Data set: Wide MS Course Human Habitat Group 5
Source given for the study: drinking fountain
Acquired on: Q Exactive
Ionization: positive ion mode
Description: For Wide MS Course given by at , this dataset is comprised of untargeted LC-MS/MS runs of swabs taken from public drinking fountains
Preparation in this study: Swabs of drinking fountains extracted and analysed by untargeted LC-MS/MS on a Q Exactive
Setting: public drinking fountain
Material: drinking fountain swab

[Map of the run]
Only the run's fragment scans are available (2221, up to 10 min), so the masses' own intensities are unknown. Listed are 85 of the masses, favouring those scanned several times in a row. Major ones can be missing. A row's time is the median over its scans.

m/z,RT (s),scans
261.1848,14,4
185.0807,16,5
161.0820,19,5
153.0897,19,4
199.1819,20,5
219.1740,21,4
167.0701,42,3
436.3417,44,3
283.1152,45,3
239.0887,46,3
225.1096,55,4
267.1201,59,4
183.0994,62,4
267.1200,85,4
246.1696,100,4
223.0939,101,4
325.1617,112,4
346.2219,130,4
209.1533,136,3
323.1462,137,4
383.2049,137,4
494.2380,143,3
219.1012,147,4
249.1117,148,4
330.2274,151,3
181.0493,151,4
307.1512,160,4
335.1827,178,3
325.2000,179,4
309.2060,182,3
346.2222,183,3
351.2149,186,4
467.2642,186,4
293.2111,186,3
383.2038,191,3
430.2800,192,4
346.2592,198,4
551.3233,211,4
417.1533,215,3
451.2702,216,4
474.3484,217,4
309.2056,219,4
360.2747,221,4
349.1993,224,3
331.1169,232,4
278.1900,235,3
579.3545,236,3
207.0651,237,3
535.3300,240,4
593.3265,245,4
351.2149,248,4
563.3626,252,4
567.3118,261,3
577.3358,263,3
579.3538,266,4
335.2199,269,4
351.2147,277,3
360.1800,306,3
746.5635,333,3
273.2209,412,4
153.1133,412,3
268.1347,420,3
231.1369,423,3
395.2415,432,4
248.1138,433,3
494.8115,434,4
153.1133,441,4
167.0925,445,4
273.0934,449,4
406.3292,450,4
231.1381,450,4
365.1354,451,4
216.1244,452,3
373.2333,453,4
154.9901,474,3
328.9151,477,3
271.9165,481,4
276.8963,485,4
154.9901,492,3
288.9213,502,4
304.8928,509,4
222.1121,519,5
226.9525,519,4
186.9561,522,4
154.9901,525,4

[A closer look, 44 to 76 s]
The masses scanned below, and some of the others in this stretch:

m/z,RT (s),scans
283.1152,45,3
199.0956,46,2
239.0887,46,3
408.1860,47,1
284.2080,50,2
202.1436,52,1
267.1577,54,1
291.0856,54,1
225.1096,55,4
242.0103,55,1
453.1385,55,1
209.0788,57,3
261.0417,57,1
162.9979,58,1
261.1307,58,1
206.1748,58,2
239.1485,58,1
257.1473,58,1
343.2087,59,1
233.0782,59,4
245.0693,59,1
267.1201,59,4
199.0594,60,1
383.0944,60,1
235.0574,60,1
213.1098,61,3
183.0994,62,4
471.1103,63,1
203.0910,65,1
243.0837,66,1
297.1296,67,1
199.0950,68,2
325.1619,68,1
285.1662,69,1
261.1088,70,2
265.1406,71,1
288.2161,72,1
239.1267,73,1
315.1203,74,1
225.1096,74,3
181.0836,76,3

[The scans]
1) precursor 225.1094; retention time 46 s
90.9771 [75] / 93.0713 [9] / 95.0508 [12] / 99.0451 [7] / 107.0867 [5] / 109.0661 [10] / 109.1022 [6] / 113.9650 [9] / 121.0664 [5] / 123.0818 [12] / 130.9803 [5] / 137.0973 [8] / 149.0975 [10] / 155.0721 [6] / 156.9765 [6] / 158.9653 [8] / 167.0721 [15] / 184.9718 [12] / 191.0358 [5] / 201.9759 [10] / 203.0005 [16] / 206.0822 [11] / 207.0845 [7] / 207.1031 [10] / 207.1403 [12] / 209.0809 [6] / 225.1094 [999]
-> Ion formula probably C10H18NaO4+. A better scan would help confirm this.

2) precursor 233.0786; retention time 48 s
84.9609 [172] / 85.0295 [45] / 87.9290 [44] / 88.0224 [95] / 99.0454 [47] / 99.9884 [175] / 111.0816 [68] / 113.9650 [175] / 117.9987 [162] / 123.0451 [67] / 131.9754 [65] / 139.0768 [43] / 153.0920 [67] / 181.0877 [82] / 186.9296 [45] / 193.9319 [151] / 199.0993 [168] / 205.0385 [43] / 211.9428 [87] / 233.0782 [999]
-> Reads as inorganic or metal-containing ion. A better scan would help confirm this.

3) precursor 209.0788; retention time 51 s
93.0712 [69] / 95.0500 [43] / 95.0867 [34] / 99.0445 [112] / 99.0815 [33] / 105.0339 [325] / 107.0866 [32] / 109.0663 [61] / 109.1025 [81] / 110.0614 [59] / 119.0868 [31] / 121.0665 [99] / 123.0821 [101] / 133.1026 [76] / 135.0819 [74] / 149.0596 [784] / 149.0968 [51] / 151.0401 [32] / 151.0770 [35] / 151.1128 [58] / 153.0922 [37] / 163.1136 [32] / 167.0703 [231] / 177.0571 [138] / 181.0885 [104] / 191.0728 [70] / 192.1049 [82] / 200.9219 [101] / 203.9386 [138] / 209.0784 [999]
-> Likely formula C9H14O4 ([M+Na]+, ion C9H14NaO4+). This ion alone may not settle the call.
Fragment ions:
  209.0784 precursor
  167.0703 C9H11O3+
  149.0596 C9H9O2+
  107.0866 C8H11+
  105.0339 C7H5O+
  99.0815 C6H11O+
  99.0445 C5H7O2+
  95.0500 C6H7O+

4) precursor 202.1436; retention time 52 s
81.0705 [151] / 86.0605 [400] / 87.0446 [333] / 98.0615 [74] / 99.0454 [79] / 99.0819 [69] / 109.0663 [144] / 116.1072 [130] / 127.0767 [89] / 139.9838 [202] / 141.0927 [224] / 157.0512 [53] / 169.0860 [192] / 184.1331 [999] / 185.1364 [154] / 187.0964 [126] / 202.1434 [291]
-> Ion formula C10H20NO3+; adduct and structure open. A better scan would help confirm this.
Fragment ions:
  202.1434 precursor
  184.1331 C10H18NO2+ (H2O lost)
  116.1072 C6H14NO+ (C4H6O2 lost)
  87.0446 C4H7O2+
  86.0605 C4H8NO+
  81.0705 C6H9+

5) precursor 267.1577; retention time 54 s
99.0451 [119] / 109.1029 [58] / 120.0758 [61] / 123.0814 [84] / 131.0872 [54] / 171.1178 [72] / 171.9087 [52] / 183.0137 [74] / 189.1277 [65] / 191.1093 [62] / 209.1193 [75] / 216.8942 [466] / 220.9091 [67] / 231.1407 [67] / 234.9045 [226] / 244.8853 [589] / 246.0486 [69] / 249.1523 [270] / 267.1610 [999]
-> Ion formula probably C15H23O4+. The call may need more than this one scan.

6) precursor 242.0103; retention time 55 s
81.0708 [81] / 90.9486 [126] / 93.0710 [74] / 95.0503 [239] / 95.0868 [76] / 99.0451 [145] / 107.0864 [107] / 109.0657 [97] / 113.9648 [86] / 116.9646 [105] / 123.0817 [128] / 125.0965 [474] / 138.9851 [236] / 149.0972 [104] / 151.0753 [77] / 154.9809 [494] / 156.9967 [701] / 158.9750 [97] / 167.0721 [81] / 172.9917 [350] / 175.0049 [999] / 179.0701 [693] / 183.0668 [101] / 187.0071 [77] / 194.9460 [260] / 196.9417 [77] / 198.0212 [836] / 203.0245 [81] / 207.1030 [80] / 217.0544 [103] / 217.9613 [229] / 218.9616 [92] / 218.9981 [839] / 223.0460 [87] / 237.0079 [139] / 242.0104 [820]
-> Probably not a sample metabolite as such: iron adduct ion, FeC8H12NO4+.

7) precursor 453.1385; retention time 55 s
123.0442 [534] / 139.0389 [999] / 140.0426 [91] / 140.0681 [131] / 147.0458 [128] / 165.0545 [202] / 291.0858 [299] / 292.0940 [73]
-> Tentatively Catechin 7-O-glucopyranoside, OCC1OC(Oc2cc(O)c3c(c2)OC(c2ccc(O)c(O)c2)C(O)C3)C(O)C(O)C1O or a related isomer (C21H24O11, [M+H]+). Likely class: Flavonoids.
Fragment ions:
  291.0858 C15H15O6+
  165.0545 C9H9O3+
  139.0389 C7H7O3+
  123.0442 C7H7O2+

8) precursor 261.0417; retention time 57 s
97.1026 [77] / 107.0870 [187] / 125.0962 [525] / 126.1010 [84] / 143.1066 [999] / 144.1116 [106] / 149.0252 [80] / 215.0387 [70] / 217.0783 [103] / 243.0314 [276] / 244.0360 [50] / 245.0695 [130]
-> Losses from the precursor: H2O to 243.0314. No confident formula. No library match.

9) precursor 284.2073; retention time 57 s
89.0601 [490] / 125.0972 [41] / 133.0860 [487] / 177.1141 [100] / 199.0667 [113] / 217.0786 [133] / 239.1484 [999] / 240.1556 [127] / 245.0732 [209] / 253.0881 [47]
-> Likely formula C12H26O6 ([M+NH4]+, ion C12H30NO6+). A better scan would help confirm this.
Fragment ions:
  239.1484 C10H23O6+ (C2H7N lost)
  133.0860 C6H13O3+
  89.0601 C4H9O2+
Possible structures for C12H26O6 [M+NH4]+ (probability):
  0.25 3,6,9,12,15-Pentaoxaheptadecan-1-ol, CCOCCOCCOCCOCCOCCO
  0.75 none of these

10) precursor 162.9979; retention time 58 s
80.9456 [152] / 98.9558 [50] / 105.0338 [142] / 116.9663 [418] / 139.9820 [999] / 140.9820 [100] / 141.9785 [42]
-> Reads as inorganic or metal-containing ion.

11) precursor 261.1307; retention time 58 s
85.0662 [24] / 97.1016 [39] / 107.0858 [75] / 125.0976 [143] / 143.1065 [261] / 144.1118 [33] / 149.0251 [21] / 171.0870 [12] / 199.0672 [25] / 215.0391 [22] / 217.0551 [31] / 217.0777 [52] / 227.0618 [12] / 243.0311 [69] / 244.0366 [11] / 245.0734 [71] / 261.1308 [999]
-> Ion formula C10H22NaO6+; adduct and structure open. This ion alone may not settle the call.

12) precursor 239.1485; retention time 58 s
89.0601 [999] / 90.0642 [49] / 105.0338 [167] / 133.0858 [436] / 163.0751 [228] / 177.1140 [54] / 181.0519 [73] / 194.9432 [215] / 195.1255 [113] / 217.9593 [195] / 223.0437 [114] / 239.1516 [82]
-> Likely pentaethylene glycol, OCCOCCOCCOCCOCCO (C10H22O6, [M+H]+). Likely class: Organooxygen compounds. A better scan would help confirm this.
Fragment ions:
  239.1516 precursor
  133.0858 C6H13O3+
  105.0338 C7H5O+
  89.0601 C4H9O2+
Possible structures for C10H22O6 [M+H]+ (probability):
  0.74 pentaethylene glycol, OCCOCCOCCOCCOCCO
  0.26 none of these

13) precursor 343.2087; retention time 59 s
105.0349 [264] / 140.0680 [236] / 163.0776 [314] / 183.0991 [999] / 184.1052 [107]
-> Ion formula probably C16H32NaO6+. A better scan would help confirm this.
Fragment ions:
  183.0991 C8H16NaO3+

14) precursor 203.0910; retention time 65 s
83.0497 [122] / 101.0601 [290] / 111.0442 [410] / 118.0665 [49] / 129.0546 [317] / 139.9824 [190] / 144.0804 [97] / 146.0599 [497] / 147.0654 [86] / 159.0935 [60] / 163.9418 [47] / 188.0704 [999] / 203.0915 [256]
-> Ion formula probably C9H15O5+. Some main peaks are unassigned, so the spectrum may be mixed.

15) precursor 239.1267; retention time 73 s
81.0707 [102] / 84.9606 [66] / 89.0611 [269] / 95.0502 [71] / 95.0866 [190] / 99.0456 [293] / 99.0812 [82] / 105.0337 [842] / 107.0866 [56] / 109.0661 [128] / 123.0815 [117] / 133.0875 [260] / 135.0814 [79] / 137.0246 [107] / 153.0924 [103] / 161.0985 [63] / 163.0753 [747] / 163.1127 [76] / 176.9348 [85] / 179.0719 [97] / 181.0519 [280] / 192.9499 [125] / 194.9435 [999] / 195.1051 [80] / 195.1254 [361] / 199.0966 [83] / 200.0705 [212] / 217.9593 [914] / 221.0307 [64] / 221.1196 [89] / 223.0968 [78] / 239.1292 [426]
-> Small ions: 99.0812 C6H11O+, 81.0707 C6H9+. No confident formula. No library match.

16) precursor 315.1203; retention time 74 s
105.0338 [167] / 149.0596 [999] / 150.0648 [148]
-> Likely Diethylene glycol dibenzoate, O=C(OCCOCCOC(=O)c1ccccc1)c1ccccc1 or a close isomer (C18H18O5, [M+H]+).
Fragment ions:
  149.0596 C9H9O2+
  105.0338 C7H5O+
Possible structures for C18H18O5 [M+H]+ (probability):
  0.42 Diethylene glycol dibenzoate, O=C(OCCOCCOC(=O)c1ccccc1)c1ccccc1
  0.58 none of these

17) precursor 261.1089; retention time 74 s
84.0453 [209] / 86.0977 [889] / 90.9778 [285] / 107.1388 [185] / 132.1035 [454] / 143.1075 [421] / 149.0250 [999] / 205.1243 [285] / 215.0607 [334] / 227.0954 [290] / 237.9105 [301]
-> Small ions: 143.1075 C8H15O2+, 84.0453 C4H6NO+. Possible markers: 84.0453 (glutamate or glutamine fragment). No confident formula. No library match.

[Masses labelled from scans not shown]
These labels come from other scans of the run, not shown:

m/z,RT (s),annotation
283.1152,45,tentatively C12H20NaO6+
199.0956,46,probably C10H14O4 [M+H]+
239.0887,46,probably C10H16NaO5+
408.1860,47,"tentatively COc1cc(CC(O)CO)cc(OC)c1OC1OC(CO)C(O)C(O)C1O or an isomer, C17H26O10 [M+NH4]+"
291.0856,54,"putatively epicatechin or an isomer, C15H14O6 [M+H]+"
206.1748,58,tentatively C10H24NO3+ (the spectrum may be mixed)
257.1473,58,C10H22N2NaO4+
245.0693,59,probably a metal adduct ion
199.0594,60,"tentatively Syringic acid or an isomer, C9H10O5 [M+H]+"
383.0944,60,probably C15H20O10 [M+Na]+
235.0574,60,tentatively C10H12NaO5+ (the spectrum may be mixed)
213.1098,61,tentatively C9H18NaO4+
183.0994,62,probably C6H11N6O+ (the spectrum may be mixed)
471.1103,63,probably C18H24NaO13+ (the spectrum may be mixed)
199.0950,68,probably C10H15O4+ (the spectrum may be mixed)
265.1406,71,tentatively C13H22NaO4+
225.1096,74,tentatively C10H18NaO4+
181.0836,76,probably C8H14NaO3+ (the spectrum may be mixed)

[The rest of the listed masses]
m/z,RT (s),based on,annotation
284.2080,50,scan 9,probably C12H26O6 [M+NH4]+
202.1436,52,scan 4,probably C10H20NO3+
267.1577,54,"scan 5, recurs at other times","tentatively C15H23O4+ (perhaps background, or a peak's tail)"
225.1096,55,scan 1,tentatively C10H18NaO4+
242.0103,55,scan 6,probably an iron adduct ion
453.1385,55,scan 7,"tentatively Catechin 7-O-glucopyranoside or an isomer, C21H24O11 [M+H]+"
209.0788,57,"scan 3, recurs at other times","probably C9H14O4 [M+Na]+ (perhaps background, or a peak's tail)"
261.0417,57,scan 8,unknown
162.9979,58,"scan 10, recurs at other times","probably an inorganic or metal-containing ion (perhaps background, or a peak's tail)"
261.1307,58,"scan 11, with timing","probably [M+Na]+ of the molecule that gives 239.1485 (likely pentaethylene glycol), usually a lab contaminant"
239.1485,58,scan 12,"likely pentaethylene glycol, C10H22O6 [M+H]+, usually a lab contaminant"
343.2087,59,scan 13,tentatively C16H32NaO6+
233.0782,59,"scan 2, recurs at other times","probably an inorganic or metal-containing ion (perhaps background, or a peak's tail)"
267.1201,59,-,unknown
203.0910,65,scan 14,tentatively C9H15O5+ (the spectrum may be mixed)
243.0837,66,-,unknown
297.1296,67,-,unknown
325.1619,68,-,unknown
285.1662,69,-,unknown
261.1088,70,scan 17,unknown
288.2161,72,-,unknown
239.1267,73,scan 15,unknown
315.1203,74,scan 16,"likely Diethylene glycol dibenzoate or an isomer, C18H18O5 [M+H]+, usually a lab contaminant"

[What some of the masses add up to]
- At 58 s, 2 masses probably come from one molecule, likely pentaethylene glycol (C10H22O6), usually a lab contaminant: 239.1485 [M+H]+ and 261.1307 [M+Na]+.